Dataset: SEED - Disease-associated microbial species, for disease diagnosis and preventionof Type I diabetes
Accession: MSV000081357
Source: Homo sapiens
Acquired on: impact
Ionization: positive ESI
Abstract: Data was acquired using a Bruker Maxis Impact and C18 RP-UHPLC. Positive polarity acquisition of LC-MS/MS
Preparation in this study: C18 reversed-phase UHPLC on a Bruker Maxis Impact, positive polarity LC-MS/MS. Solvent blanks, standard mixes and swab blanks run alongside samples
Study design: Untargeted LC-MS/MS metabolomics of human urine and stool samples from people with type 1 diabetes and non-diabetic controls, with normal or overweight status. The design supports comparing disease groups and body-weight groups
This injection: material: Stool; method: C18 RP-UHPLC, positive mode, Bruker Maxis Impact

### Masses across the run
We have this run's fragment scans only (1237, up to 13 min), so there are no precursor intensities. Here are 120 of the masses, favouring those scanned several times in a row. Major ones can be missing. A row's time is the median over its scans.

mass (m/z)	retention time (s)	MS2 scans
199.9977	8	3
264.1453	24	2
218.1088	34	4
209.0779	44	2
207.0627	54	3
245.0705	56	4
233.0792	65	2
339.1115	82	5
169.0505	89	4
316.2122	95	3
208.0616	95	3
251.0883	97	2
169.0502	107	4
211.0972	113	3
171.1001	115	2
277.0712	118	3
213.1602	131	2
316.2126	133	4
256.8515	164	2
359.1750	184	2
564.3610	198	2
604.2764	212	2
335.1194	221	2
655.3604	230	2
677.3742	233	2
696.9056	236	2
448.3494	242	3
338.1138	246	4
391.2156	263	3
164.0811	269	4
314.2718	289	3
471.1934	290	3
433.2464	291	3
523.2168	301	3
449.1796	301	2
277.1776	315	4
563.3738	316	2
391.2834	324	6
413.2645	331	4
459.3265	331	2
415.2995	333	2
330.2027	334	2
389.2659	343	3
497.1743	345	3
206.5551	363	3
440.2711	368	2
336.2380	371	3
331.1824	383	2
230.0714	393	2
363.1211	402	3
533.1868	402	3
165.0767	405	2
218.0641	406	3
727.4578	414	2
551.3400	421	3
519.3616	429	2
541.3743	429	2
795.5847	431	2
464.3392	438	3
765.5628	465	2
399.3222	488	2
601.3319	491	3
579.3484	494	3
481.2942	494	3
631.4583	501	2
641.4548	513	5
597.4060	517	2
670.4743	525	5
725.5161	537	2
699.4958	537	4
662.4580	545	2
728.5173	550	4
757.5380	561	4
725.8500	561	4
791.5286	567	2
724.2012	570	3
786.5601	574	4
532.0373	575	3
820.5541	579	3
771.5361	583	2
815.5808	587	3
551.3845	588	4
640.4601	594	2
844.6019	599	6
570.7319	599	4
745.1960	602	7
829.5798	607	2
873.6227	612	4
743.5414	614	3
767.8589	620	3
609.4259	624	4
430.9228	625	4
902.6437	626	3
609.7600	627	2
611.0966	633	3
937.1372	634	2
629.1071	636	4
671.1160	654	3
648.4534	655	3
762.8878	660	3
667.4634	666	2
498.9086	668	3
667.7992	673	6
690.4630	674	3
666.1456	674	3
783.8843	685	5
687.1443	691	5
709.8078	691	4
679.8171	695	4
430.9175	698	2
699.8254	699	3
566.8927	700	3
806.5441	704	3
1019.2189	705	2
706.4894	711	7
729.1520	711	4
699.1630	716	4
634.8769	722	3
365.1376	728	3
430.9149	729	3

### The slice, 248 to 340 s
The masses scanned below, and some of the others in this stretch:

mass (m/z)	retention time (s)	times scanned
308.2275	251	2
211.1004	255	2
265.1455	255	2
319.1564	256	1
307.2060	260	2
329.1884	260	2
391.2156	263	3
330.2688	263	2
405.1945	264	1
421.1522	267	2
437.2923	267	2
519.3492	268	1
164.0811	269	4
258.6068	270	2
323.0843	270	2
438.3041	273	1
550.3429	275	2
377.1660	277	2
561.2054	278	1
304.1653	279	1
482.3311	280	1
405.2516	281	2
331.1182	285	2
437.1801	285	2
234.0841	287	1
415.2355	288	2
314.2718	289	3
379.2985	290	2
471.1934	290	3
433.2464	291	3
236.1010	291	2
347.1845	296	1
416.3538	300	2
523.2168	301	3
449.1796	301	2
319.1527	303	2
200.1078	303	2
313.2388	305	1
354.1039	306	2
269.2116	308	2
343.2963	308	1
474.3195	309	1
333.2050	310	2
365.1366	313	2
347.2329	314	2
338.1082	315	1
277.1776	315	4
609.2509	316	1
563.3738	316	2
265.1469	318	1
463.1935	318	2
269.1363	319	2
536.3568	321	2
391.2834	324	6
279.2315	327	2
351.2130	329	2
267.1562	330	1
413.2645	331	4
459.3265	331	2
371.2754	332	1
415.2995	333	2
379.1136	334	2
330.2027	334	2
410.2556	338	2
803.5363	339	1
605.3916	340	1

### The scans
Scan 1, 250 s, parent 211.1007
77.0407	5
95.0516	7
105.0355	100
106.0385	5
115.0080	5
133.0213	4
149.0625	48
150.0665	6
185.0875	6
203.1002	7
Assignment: Tentative formulas, best first: C8H19O4S+ 0.10. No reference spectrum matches.

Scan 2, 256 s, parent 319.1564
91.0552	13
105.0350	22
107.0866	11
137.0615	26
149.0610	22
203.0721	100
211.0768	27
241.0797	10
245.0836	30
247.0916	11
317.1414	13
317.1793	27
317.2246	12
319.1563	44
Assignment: Low-mass fragments fit 107.0866 C8H11+. No formula scored well. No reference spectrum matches.

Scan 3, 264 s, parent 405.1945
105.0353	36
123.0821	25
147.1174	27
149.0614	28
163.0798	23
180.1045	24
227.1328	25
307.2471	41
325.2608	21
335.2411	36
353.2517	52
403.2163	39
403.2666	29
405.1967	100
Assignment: Low-mass fragments fit 123.0821 C8H11O+. No formula scored well. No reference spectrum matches.

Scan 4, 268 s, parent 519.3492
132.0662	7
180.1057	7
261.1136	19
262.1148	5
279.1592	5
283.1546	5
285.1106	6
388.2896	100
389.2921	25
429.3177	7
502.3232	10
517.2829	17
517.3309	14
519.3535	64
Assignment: Tentative formulas, best first: C26H51N2O6S+ 0.15. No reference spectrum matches.

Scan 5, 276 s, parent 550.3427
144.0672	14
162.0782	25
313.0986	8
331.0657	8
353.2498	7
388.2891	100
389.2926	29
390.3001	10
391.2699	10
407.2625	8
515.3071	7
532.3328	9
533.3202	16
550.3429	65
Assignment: Mass differences fit NH3 to 533.3202, C6H10O5 to 388.2891. Tentative formulas, best first: C27H52NO8S+ 0.50; C36H44N3O2+ 0.18. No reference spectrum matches.

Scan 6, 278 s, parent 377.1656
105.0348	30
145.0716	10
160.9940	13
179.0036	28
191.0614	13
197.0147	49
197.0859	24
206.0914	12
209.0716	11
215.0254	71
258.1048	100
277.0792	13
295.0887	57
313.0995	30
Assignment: Tentative formulas, best first: C18H25N4O3S+ 0.17. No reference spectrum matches.

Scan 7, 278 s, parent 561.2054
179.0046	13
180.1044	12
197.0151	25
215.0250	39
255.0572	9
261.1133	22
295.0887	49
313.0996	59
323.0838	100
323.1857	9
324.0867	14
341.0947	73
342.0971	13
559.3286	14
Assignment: Tentative formulas, best first: C27H33N2O11+ 0.19. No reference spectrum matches.

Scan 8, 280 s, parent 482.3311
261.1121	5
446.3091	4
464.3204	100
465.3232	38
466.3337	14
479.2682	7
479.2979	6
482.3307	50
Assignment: Mass differences fit H2O to 464.3204. Tentative formulas, best first: C27H48NO4S+ 0.69; C30H44NO4+ 0.31. If right, neutral C27H47NO4S, [M+H]+. Under C27H48NO4S+: assigned product ions: 464.3204 C27H46NO3S+, 446.3091 C27H44NO2S+, 261.1121 C15H17O4+. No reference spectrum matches.

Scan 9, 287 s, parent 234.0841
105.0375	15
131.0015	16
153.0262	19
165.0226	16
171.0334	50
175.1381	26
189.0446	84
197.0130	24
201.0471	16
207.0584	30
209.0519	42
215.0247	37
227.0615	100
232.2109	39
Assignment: No formula scored well. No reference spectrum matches.

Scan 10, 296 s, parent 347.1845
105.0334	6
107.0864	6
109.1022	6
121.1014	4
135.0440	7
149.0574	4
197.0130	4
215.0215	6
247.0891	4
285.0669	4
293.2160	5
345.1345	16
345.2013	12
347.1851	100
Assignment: Low-mass fragments fit 109.1022 C8H13+, 107.0864 C8H11+. No formula scored well. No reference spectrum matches.

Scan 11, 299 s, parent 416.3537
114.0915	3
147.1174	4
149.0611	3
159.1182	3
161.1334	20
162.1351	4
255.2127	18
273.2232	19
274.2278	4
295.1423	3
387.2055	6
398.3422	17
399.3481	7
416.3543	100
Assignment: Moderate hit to Tomatidine, CC1CCC2(NC1)OC1CC3C4CCC5CC(O)CCC5(C)C4CCC3(C)C1C2C; C27H45NO2 as [M+H]+. The formula is firmer than the structure.
Fragment ions: 114.0915 = C6H12NO+ | 147.1174 = C11H15+ | 159.1182 = C12H15+ | 161.1334 = C12H17+ | 255.2127 = C19H27+ loss of C8H19NO2 | 273.2232 = C19H29O+ loss of C8H17NO | 398.3422 = C27H44NO+ loss of H2O | 416.3543 = precursor

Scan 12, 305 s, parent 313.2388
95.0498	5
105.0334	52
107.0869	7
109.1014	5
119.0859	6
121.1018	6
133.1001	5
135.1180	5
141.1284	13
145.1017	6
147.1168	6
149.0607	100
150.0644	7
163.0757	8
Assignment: The ion is C18H33O4+. A better scan would help confirm this. (p = 0.93).
Fragment ions: 95.0498 = C6H7O+ | 105.0334 = C7H5O+ | 107.0869 = C8H11+ | 109.1014 = C8H13+ | 119.0859 = C9H11+ | 121.1018 = C9H13+ loss of C9H20O4 | 133.1001 = C10H13+ | 135.1180 = C10H15+ loss of C8H18O4 | 141.1284 = C9H17O+ loss of C9H16O3 | 145.1017 = C11H13+ | 147.1168 = C11H15+ | 149.0607 = C9H9O2+ | 163.0757 = C10H11O2+

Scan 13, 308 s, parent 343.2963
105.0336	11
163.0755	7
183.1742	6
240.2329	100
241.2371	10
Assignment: The ion is C19H39N2O3+. (p = 1.00).
Fragment ions: 105.0336 = C7H5O+ | 163.0755 = C10H11O2+ | 183.1742 = C12H23O+ loss of C7H16N2O2 | 240.2329 = C15H30NO+ loss of C4H9NO2

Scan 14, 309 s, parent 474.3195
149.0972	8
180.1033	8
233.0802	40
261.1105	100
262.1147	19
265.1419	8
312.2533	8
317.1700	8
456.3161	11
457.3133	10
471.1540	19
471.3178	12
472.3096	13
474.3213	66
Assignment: Tentative formulas, best first: C28H44NO5+ 0.22. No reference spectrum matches.

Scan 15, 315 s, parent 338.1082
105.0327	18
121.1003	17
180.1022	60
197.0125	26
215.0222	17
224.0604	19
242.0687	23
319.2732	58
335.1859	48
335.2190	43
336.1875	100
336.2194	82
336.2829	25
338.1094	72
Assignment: No formula scored well. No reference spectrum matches.

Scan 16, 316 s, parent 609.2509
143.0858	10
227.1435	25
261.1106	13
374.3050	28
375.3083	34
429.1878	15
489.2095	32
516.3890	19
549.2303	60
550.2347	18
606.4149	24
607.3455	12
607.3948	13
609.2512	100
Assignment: Best ion formula, uncertain: C28H42NaO13+. (p = 0.53).
Fragment ions: 143.0858 = C11H11+ | 429.1878 = C22H30NaO7+ loss of C6H12O6 | 549.2303 = C26H38NaO11+ loss of C2H4O2 | 609.2512 = precursor

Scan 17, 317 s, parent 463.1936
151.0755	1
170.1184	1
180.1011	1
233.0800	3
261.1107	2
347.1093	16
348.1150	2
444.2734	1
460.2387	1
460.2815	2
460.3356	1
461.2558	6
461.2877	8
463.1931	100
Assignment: Likely formula C22H32O9 ([M+Na]+, ion C22H32NaO9+). A better scan would help confirm this. (p = 0.83).
Fragment ions: 151.0755 = C9H11O2+ | 347.1093 = C16H20NaO7+ loss of C6H12O2 | 463.1931 = precursor

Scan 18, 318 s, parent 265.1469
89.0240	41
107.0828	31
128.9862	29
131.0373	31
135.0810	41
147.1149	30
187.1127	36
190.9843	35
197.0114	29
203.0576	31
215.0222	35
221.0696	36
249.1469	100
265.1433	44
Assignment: The ion is C15H21O4+. A better scan would help confirm this. Much of the strong signal is not assigned to this ion.

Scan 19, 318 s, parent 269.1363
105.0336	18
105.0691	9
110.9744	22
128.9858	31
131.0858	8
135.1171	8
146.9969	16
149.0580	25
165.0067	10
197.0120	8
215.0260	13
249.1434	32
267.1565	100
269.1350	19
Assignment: Best ion formula, uncertain: C14H21O5+. A better scan would help confirm this. Much of the strong signal is not assigned to this ion.

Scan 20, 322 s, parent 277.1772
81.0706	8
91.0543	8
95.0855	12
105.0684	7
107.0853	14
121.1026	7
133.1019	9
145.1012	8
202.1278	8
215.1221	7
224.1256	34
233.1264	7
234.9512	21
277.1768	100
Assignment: Best ion formula, uncertain: C17H25O3+. A better scan would help confirm this.

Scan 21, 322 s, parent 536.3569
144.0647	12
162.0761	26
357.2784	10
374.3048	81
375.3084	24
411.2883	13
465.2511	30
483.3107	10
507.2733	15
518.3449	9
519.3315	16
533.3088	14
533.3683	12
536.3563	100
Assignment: Best ion formula, uncertain: C30H50NO7+. (p = 0.53).
Chance of each structure for C30H51NO8 [M+H-H2O]+: CC(CCC(=O)O)C1CCC2C3C(O)CC4CC(NC(C=O)C(O)C(O)C(O)CO)CCC4(C)C3CCC12C (20%) | other (80%)
Fragment ions: 144.0647 = C6H10NO3+ | 162.0761 = C6H12NO4+ | 357.2784 = C24H37O2+ loss of C6H13NO5 | 374.3048 = C24H40NO2+ loss of C6H10O5 | 411.2883 = C27H39O3+ | 483.3107 = C30H43O5+ loss of 2 H2O + NH3 | 518.3449 = C30H48NO6+ loss of H2O | 519.3315 = C30H47O7+ loss of NH3 | 536.3563 = precursor

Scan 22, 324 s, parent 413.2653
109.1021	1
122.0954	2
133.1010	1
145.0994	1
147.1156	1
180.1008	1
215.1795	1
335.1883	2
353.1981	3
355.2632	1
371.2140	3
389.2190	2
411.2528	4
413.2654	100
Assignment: The ion is C24H38NaO4+. Another ion of the same compound would help confirm this.

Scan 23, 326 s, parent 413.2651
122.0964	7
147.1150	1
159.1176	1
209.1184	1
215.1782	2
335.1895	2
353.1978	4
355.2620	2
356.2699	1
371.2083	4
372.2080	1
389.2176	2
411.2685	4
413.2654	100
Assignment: Likely formula C24H38O4 ([M+Na]+, ion C24H38NaO4+).

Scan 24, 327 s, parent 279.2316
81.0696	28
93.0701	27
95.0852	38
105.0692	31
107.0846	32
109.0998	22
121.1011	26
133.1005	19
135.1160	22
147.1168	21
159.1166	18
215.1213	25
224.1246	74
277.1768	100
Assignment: The ion is C18H31O2+.

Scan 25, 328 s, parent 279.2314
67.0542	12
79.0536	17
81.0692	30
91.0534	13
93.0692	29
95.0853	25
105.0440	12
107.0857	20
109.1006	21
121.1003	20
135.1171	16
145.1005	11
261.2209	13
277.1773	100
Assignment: The ion is C18H31O2+. A better scan would help confirm this. (p = 0.96).
Fragment ions: 67.0542 = C5H7+ | 79.0536 = C6H7+ | 81.0692 = C6H9+ loss of C12H22O2 | 91.0534 = C7H7+ loss of C11H24O2 | 93.0692 = C7H9+ loss of C11H22O2 | 95.0853 = C7H11+ loss of C11H20O2 | 107.0857 = C8H11+ loss of C10H20O2 | 109.1006 = C8H13+ loss of C10H18O2 | 121.1003 = C9H13+ loss of C9H18O2 | 135.1171 = C10H15+ loss of C8H16O2 | 145.1005 = C11H13+ | 261.2209 = C18H29O+ loss of H2O

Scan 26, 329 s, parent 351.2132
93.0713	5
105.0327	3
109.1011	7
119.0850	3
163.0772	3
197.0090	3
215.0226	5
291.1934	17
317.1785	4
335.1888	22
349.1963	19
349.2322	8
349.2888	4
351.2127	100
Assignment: Best ion formula, uncertain: C20H31O5+. A better scan would help confirm this. (p = 0.80).
Fragment ions: 93.0713 = C7H9+ | 105.0327 = C7H5O+ | 109.1011 = C8H13+ | 119.0850 = C9H11+ | 163.0772 = C10H11O2+ loss of C10H20O3 | 291.1934 = C18H27O3+ loss of C2H4O2 | 317.1785 = C19H25O4+ | 335.1888 = C19H27O5+ loss of CH4

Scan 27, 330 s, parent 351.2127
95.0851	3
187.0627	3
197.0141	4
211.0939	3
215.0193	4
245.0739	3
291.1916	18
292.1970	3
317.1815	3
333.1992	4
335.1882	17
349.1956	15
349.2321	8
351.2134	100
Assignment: Best ion formula, uncertain: C20H31O5+. A better scan would help confirm this.

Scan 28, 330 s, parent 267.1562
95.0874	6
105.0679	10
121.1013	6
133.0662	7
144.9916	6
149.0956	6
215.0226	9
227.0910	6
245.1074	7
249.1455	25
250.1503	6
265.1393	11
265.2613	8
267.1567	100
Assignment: The ion is C15H23O4+. A better scan would help confirm this.

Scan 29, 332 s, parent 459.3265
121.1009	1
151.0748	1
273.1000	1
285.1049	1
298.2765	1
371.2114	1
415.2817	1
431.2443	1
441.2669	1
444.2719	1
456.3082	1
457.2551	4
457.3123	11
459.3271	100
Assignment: No formula scored well. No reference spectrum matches.

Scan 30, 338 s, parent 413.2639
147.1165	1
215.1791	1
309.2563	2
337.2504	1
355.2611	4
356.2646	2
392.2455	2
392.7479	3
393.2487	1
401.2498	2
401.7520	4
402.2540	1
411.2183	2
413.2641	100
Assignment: The ion is C24H38NaO4+. A better scan would help confirm this.

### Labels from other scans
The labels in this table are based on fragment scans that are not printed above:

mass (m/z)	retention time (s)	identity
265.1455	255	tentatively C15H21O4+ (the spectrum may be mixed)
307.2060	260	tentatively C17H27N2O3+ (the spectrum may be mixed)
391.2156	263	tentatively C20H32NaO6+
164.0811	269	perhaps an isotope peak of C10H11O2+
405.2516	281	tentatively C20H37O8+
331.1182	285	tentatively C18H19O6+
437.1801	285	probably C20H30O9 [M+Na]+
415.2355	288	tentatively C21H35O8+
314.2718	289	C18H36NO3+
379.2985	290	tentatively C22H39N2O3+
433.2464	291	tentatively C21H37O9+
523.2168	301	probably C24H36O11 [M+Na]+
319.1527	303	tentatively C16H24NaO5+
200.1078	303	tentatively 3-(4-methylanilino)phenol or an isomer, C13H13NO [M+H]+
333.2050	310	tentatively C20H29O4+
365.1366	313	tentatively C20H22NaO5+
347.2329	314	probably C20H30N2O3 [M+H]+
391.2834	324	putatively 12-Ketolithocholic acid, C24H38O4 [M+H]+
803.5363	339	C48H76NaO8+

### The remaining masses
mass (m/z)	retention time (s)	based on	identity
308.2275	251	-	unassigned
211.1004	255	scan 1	unassigned
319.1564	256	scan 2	unassigned
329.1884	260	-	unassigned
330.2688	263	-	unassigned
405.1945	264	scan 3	unassigned
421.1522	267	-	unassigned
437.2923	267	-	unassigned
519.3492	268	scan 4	unassigned
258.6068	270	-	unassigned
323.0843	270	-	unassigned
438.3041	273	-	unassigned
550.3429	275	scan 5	unassigned
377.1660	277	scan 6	unassigned
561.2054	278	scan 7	unassigned
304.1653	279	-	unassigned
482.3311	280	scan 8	unassigned
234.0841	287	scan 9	unassigned
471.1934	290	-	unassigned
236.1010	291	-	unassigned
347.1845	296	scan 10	unassigned
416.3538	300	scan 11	tentatively Tomatidine or an isomer, C27H45NO2 [M+H]+
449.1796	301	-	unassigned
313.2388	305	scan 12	probably C18H33O4+
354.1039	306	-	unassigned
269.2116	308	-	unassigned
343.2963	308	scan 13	C19H39N2O3+
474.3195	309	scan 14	unassigned
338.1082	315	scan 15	unassigned
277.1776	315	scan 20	tentatively C17H25O3+
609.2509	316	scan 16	tentatively C28H42NaO13+
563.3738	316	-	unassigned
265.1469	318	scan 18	probably C15H21O4+ (the spectrum may be mixed)
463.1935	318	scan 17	probably C22H32O9 [M+Na]+
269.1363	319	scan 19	tentatively C14H21O5+ (the spectrum may be mixed)
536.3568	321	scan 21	tentatively C30H50NO7+
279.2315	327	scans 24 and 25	probably C18H31O2+
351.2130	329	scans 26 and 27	tentatively C20H31O5+
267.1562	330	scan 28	probably C15H23O4+
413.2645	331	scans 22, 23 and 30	probably C24H38O4 [M+Na]+
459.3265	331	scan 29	unassigned
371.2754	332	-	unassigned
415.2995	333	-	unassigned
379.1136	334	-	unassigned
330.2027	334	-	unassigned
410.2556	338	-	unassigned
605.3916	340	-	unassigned